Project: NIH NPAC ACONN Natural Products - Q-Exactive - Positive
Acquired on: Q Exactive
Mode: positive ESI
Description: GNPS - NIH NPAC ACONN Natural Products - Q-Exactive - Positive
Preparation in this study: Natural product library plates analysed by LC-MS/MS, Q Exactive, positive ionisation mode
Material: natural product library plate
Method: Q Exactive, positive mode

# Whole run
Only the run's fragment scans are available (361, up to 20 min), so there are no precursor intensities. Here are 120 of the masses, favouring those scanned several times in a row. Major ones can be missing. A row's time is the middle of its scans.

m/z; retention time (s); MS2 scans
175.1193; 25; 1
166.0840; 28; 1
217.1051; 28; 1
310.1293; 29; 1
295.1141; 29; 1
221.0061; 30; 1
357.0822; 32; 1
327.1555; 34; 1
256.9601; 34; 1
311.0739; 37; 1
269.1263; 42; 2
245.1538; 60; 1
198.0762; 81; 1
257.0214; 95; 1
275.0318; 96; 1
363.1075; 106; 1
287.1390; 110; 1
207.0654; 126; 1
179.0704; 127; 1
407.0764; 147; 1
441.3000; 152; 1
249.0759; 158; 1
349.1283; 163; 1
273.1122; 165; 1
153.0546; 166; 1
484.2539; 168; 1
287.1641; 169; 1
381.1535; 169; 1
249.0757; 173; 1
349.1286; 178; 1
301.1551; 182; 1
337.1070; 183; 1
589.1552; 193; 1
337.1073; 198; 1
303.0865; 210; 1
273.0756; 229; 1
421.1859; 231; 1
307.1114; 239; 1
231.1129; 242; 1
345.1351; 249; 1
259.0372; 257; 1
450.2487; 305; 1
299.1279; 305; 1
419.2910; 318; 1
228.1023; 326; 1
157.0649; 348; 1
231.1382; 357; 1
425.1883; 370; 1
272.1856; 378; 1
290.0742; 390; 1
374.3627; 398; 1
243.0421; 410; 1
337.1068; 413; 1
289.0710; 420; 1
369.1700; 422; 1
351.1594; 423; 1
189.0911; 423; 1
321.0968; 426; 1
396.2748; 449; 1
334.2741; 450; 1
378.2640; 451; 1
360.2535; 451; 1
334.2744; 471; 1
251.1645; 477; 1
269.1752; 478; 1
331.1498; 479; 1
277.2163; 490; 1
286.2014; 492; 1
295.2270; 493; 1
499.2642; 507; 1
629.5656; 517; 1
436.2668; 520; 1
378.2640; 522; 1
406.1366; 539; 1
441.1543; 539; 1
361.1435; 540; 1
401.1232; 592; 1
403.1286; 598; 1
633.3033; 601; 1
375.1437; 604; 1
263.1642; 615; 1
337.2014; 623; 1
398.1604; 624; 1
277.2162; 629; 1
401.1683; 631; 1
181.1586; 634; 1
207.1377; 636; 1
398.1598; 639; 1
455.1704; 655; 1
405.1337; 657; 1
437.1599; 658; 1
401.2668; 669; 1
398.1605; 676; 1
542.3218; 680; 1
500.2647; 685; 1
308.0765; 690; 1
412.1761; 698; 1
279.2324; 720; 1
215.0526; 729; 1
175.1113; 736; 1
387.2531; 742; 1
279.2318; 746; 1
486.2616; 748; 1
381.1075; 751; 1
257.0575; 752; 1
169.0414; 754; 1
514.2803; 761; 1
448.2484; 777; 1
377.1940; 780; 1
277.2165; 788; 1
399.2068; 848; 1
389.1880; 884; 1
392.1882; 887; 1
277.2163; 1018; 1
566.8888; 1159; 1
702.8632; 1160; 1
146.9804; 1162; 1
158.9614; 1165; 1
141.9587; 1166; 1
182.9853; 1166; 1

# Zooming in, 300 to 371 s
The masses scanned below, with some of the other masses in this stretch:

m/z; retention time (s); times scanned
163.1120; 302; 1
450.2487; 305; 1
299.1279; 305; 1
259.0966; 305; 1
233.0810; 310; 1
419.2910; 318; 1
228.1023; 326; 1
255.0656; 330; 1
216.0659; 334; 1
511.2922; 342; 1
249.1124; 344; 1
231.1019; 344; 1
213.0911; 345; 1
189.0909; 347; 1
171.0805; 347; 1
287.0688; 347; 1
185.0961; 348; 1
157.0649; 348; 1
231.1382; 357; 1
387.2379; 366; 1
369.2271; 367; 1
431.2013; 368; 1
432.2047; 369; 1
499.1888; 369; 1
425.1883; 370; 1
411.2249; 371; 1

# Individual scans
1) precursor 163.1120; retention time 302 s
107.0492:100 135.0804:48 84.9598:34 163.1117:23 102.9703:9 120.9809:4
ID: The ion is C11H15O+.
Peaks:
m/z 107.0492 C7H7O+
m/z 135.0804 C9H11O+
m/z 163.1117 C11H15O+ precursor

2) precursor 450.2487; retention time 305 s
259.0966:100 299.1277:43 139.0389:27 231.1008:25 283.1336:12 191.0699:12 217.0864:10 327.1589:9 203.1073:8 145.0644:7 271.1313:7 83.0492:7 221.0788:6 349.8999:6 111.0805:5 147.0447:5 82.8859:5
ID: By mass alone: 139.0389 C7H7O3+, 111.0805 C7H11O+, 83.0492 C5H7O+. No formula scored well. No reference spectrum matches.

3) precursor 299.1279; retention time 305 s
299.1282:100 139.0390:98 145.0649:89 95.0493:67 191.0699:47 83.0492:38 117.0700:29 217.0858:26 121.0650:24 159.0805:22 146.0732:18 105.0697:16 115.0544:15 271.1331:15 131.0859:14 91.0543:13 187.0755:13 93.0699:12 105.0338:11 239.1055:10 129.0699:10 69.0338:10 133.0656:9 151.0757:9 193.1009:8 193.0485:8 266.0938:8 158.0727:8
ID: The ion is C18H19O4+. Class: Pyrans.
Peaks:
m/z 69.0338 C4H5O+
m/z 83.0492 C5H7O+
m/z 91.0543 C7H7+
m/z 93.0699 C7H9+
m/z 95.0493 C6H7O+
m/z 105.0338 C7H5O+
m/z 105.0697 C8H9+
m/z 115.0544 C9H7+
m/z 117.0700 C9H9+
m/z 121.0650 C8H9O+
m/z 129.0699 C10H9+
m/z 131.0859 C10H11+
m/z 133.0656 C9H9O+
m/z 139.0390 C7H7O3+
m/z 145.0649 C10H9O+
m/z 146.0732 C10H10O+•
m/z 151.0757 C9H11O2+
m/z 159.0805 C11H11O+
m/z 187.0755 C12H11O2+
m/z 191.0699 C11H11O3+
m/z 193.1009 C15H13+
m/z 217.0858 C13H13O3+
m/z 271.1331 C17H19O3+
m/z 299.1282 C18H19O4+ precursor

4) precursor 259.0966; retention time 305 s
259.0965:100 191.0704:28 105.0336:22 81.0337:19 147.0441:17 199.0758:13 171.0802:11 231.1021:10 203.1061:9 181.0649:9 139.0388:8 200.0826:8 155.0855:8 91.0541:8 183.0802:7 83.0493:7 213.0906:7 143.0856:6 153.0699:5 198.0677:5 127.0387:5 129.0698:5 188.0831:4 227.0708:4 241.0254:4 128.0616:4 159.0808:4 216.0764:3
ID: The ion is C15H15O4+.
Peaks:
m/z 81.0337 C5H5O+
m/z 83.0493 C5H7O+
m/z 91.0541 C7H7+
m/z 105.0336 C7H5O+
m/z 127.0387 C6H7O3+
m/z 128.0616 C10H8+•
m/z 129.0698 C10H9+
m/z 139.0388 C7H7O3+
m/z 143.0856 C11H11+
m/z 147.0441 C9H7O2+
m/z 153.0699 C12H9+
m/z 155.0855 C12H11+
m/z 159.0808 C11H11O+
m/z 171.0802 C12H11O+
m/z 181.0649 C13H9O+
m/z 183.0802 C13H11O+
m/z 188.0831 C12H12O2+•
m/z 191.0704 C11H11O3+
m/z 198.0677 C13H10O2+•
m/z 199.0758 C13H11O2+
m/z 200.0826 C13H12O2+•
m/z 203.1061 C13H15O2+
m/z 213.0906 C14H13O2+
m/z 227.0708 C14H11O3+
m/z 231.1021 C14H15O3+
m/z 259.0965 C15H15O4+ precursor

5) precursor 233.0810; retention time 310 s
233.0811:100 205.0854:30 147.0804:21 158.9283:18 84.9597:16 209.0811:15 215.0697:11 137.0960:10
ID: The ion is C13H13O4+.
Peaks:
m/z 147.0804 C10H11O+
m/z 205.0854 C12H13O3+
m/z 215.0697 C13H11O3+
m/z 233.0811 C13H13O4+ precursor

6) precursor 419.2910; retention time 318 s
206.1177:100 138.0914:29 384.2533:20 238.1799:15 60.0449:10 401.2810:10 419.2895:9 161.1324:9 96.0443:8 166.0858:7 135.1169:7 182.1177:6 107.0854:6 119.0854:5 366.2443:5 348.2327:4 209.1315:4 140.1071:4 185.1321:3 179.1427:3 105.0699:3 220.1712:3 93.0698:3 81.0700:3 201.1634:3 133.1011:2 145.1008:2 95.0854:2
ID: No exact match. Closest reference: a known compound, CC1=CC2C=C(C)C(C)C3C(CC(C)C)NC(=O)C23C(=O)CC(O)C(O)C(O)CC1 ([M+H]+ 420.2744), shifted by -0.9840 (+HN -O). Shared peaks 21, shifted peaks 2. So [M+H]+ of C24H38N2O4. Most simply O replaced by NH (such as acid to amide), position undetermined. The scaffold is a hypothesis.
Peaks:
m/z 93.0698 C7H9+
m/z 95.0854 C7H11+
m/z 96.0443 C5H6NO+
m/z 105.0699 C8H9+
m/z 107.0854 C8H11+
m/z 119.0854 C9H11+
m/z 133.1011 C10H13+
m/z 135.1169 C10H15+
m/z 138.0914 C8H12NO+
m/z 140.1071 C8H14NO+
m/z 145.1008 C11H13+
m/z 161.1324 C12H17+
m/z 166.0858 C9H12NO2+
m/z 179.1427 C12H19O+
m/z 182.1177 C10H16NO2+
m/z 185.1321 C14H17+
m/z 206.1177 C12H16NO2+
m/z 348.2327 C24H30NO+
m/z 366.2443 C24H32NO2+
m/z 384.2533 C24H34NO3+
m/z 401.2810 C24H37N2O3+
m/z 419.2895 C24H39N2O4+ precursor

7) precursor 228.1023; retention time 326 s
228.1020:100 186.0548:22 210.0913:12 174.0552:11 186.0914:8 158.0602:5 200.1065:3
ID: [M+H]+ of C14H13NO2, probably 2,2-dimethyl-4aH-pyrano[3,2-c]quinolin-5-one, CC1(C)C=CC2C(=O)N=c3ccccc3=C2O1. Class: Quinolines and derivatives.
Peaks:
m/z 158.0602 C10H8NO+
m/z 174.0552 C10H8NO2+
m/z 186.0548 C11H8NO2+
m/z 186.0914 C12H12NO+
m/z 200.1065 C13H14NO+
m/z 210.0913 C14H12NO+
m/z 228.1020 C14H14NO2+ precursor
Candidates for C14H13NO2 [M+H]+, with the chance of each:
2,2-dimethyl-4aH-pyrano[3,2-c]quinolin-5-one, CC1(C)C=CC2C(=O)N=c3ccccc3=C2O1, p=0.75
something else, p=0.25

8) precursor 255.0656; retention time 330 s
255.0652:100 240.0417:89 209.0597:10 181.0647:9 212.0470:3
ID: The ion is C15H11O4+.
Peaks:
m/z 181.0647 C13H9O+
m/z 209.0597 C14H9O2+
m/z 240.0417 C14H8O4+•
m/z 255.0652 C15H11O4+ precursor

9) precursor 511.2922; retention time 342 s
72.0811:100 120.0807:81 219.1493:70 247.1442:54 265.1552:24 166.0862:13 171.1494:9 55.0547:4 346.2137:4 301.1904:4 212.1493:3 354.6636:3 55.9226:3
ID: Likely Bilaid A, CC(C)C(NC(=O)C(N)Cc1ccccc1)C(=O)NC(C(=O)NC(Cc1ccccc1)C(=O)O)C(C)C or a close isomer (C28H38N4O5, [M+H]+).
Peaks:
m/z 55.0547 C4H7+
m/z 72.0811 C4H10N+
m/z 120.0807 C8H10N+
m/z 166.0862 C9H12NO2+
m/z 171.1494 C9H19N2O+
m/z 219.1493 C13H19N2O+
m/z 247.1442 C14H19N2O2+
m/z 265.1552 C14H21N2O3+

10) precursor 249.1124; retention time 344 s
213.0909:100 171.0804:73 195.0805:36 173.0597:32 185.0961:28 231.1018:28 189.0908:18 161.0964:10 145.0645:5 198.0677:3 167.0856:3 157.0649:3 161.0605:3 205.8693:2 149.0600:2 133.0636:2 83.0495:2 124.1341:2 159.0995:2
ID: Likely formula C14H16O4 ([M+H]+, ion C14H17O4+). Class: Benzopyrans.
Peaks:
m/z 145.0645 C10H9O+
m/z 161.0964 C11H13O+
m/z 171.0804 C12H11O+
m/z 173.0597 C11H9O2+
m/z 185.0961 C13H13O+
m/z 189.0908 C12H13O2+
m/z 195.0805 C14H11O+
m/z 213.0909 C14H13O2+
m/z 231.1018 C14H15O3+

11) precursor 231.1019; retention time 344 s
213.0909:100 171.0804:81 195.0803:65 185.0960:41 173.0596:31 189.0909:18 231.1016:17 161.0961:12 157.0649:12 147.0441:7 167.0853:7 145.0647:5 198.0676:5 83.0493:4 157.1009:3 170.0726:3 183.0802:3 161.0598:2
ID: Comes out with scan 10, and together they fit one molecule, C14H16O4, as [M+H]+ there and [M+H-H2O]+ here. That would make the ion C14H15O3+.
Peaks:
m/z 83.0493 C5H7O+
m/z 145.0647 C10H9O+
m/z 147.0441 C9H7O2+
m/z 157.0649 C11H9O+
m/z 161.0961 C11H13O+
m/z 167.0853 C13H11+
m/z 171.0804 C12H11O+
m/z 173.0596 C11H9O2+
m/z 185.0960 C13H13O+
m/z 189.0909 C12H13O2+
m/z 195.0803 C14H11O+
m/z 213.0909 C14H13O2+
m/z 231.1016 C14H15O3+ precursor

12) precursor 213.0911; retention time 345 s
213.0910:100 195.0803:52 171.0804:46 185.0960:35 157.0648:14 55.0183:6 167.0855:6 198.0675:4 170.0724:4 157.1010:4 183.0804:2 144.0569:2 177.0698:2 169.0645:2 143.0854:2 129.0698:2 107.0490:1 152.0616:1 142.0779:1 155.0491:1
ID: Appears at about the same time as scan 10, and together they fit one molecule, C14H16O4, as [M+H]+ there and [M+H-2H2O]+ here. The ion is then C14H13O2+.
Peaks:
m/z 55.0183 C3H3O+
m/z 157.0648 C11H9O+
m/z 157.1010 C12H13+
m/z 167.0855 C13H11+
m/z 171.0804 C12H11O+
m/z 183.0804 C13H11O+
m/z 185.0960 C13H13O+
m/z 195.0803 C14H11O+
m/z 213.0910 C14H13O2+ precursor

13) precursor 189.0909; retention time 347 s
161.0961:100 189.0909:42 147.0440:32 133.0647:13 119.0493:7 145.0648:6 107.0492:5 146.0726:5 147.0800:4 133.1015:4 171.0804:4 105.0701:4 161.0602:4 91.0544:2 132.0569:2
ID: The ion is C12H13O2+.
Peaks:
m/z 105.0701 C8H9+
m/z 107.0492 C7H7O+
m/z 119.0493 C8H7O+
m/z 133.0647 C9H9O+
m/z 133.1015 C10H13+
m/z 145.0648 C10H9O+
m/z 147.0440 C9H7O2+
m/z 147.0800 C10H11O+
m/z 161.0602 C10H9O2+
m/z 161.0961 C11H13O+
m/z 171.0804 C12H11O+
m/z 189.0909 C12H13O2+ precursor

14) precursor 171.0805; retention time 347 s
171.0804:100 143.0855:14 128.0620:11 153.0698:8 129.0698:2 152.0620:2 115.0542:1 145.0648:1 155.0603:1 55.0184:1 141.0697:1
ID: The ion is C12H11O+.
Peaks:
m/z 55.0184 C3H3O+
m/z 115.0542 C9H7+
m/z 128.0620 C10H8+•
m/z 129.0698 C10H9+
m/z 141.0697 C11H9+
m/z 143.0855 C11H11+
m/z 145.0648 C10H9O+
m/z 152.0620 C12H8+•
m/z 153.0698 C12H9+
m/z 171.0804 C12H11O+ precursor

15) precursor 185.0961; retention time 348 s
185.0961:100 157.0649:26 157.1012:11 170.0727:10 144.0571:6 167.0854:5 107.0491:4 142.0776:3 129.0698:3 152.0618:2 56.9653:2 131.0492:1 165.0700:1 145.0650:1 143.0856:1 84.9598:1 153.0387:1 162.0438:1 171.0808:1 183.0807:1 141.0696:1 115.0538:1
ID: The ion is C13H13O+.
Peaks:
m/z 107.0491 C7H7O+
m/z 129.0698 C10H9+
m/z 131.0492 C9H7O+
m/z 142.0776 C11H10+•
m/z 143.0856 C11H11+
m/z 144.0571 C10H8O+•
m/z 145.0650 C10H9O+
m/z 157.0649 C11H9O+
m/z 157.1012 C12H13+
m/z 167.0854 C13H11+
m/z 170.0727 C12H10O+•
m/z 185.0961 C13H13O+ precursor

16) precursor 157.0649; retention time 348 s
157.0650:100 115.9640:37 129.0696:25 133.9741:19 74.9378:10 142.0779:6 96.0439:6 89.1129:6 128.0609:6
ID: The ion is C11H9O+. May be an in-source fragment.

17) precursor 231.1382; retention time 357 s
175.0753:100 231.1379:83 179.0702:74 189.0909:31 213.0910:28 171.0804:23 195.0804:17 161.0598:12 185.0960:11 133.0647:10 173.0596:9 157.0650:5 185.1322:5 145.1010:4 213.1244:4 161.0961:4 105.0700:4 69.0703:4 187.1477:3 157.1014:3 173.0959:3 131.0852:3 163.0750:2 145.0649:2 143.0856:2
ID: The ion is C15H19O2+.
Peaks:
m/z 133.0647 C9H9O+
m/z 145.1010 C11H13+
m/z 157.0650 C11H9O+
m/z 161.0598 C10H9O2+
m/z 161.0961 C11H13O+
m/z 171.0804 C12H11O+
m/z 173.0596 C11H9O2+
m/z 175.0753 C11H11O2+
m/z 185.0960 C13H13O+
m/z 185.1322 C14H17+
m/z 189.0909 C12H13O2+
m/z 231.1379 C15H19O2+ precursor

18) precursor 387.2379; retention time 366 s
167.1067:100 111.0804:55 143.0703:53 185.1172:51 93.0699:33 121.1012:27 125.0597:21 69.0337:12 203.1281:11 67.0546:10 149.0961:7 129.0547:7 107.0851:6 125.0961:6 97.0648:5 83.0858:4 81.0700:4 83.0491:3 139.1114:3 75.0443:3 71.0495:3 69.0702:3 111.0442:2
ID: 2-[5-[2-[2-[5-(2-hydroxypropyl)oxolan-2-yl]propanoyloxy]propyl]oxolan-2-yl]propanoic acid, C20H34O7, [M+H]+, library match (level 2). SMILES CC(O)CC1CCC(C(C)C(=O)OC(C)CC2CCC(C(C)C(=O)O)O2)O1.
Peaks:
m/z 67.0546 C5H7+
m/z 69.0337 C4H5O+
m/z 69.0702 C5H9+
m/z 71.0495 C4H7O+
m/z 75.0443 C3H7O2+
m/z 81.0700 C6H9+
m/z 83.0491 C5H7O+
m/z 83.0858 C6H11+
m/z 93.0699 C7H9+
m/z 97.0648 C6H9O+
m/z 107.0851 C8H11+
m/z 111.0442 C6H7O2+
m/z 111.0804 C7H11O+
m/z 121.1012 C9H13+
m/z 125.0597 C7H9O2+
m/z 125.0961 C8H13O+
m/z 129.0547 C6H9O3+
m/z 139.1114 C9H15O+
m/z 143.0703 C7H11O3+ (*C1CCC(C(C)C(=O)O)O1)
m/z 149.0961 C10H13O+
m/z 167.1067 C10H15O2+
m/z 185.1172 C10H17O3+
m/z 203.1281 C10H19O4+

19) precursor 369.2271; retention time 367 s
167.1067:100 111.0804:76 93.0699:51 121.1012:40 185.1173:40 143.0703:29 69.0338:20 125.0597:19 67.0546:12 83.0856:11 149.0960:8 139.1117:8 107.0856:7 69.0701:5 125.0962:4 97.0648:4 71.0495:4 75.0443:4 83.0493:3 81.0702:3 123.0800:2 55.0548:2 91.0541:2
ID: Elutes with scan 18, and the two masses fit one molecule, C20H34O7, as [M+H]+ there and [M+H-H2O]+ here. The ion is then C20H33O6+.
Peaks:
m/z 67.0546 C5H7+
m/z 69.0338 C4H5O+
m/z 69.0701 C5H9+
m/z 83.0856 C6H11+
m/z 93.0699 C7H9+
m/z 97.0648 C6H9O+
m/z 107.0856 C8H11+
m/z 111.0804 C7H11O+
m/z 121.1012 C9H13+
m/z 125.0597 C7H9O2+
m/z 125.0962 C8H13O+
m/z 139.1117 C9H15O+
m/z 143.0703 C7H11O3+
m/z 149.0960 C10H13O+
m/z 167.1067 C10H15O2+
m/z 185.1173 C10H17O3+

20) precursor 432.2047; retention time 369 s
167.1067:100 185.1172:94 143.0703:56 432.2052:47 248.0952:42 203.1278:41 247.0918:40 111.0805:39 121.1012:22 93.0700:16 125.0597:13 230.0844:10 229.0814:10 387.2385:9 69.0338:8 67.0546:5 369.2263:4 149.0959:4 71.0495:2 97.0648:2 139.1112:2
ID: By mass alone: 143.0703 C7H11O3+, 125.0597 C7H9O2+, 121.1012 C9H13+, 111.0805 C7H11O+, 93.0700 C7H9+, 69.0338 C4H5O+, 67.0546 C5H7+. Candidate ion formulas, none certain: C20H34NO7S+, score 0.22. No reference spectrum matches.

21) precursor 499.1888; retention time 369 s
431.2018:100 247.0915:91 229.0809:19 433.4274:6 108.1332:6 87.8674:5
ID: Candidate ion formulas, none certain: C19H36N2O9PS+, score 0.11. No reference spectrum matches.

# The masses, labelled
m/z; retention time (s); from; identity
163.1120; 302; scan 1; C11H15O+
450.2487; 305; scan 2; unassigned
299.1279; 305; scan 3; C18H19O4+
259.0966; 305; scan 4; C15H15O4+
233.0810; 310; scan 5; C13H13O4+
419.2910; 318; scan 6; probably C24H38N2O4 [M+H]+
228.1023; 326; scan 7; likely 2,2-dimethyl-4aH-pyrano[3,2-c]quinolin-5-one, C14H13NO2 [M+H]+
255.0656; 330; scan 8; C15H11O4+
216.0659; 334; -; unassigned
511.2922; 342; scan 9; likely Bilaid A or an isomer, C28H38N4O5 [M+H]+
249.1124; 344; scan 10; probably C14H16O4 [M+H]+
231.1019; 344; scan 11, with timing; probably [M+H-H2O]+ of the molecule that gives 249.1124 (C14H16O4)
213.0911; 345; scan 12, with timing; probably [M+H-2H2O]+ of the molecule that gives 249.1124 (C14H16O4)
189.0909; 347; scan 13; C12H13O2+
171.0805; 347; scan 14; C12H11O+
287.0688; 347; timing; probably [M+K]+ of the molecule that gives 249.1124 (C14H16O4)
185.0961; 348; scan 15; C13H13O+
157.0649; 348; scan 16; probably C11H9O+
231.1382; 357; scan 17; C15H19O2+
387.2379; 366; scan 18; putatively 2-[5-[2-[2-[5-(2-hydroxypropyl)oxolan-2-yl]propanoyloxy]propyl]oxolan-2-yl]propanoic acid, C20H34O7 [M+H]+
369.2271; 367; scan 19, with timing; probably [M+H-H2O]+ of the molecule that gives 387.2379 (C20H34O7)
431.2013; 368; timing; probably [M+2Na-H]+ of the molecule that gives 387.2379 (C20H34O7)
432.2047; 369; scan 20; unassigned
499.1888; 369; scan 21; unassigned
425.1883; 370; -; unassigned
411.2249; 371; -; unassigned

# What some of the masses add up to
- At 344 s, 4 masses probably come from one molecule, C14H16O4: 249.1124 [M+H]+, 287.0688 [M+K]+, 231.1019 [M+H-H2O]+ and 213.0911 [M+H-2H2O]+.
- At 366 s, 3 masses probably come from one molecule, putatively 2-[5-[2-[2-[5-(2-hydroxypropyl)oxolan-2-yl]propanoyloxy]propyl]oxolan-2-yl]propanoic acid (C20H34O7): 387.2379 [M+H]+, 369.2271 [M+H-H2O]+ and 431.2013 [M+2Na-H]+.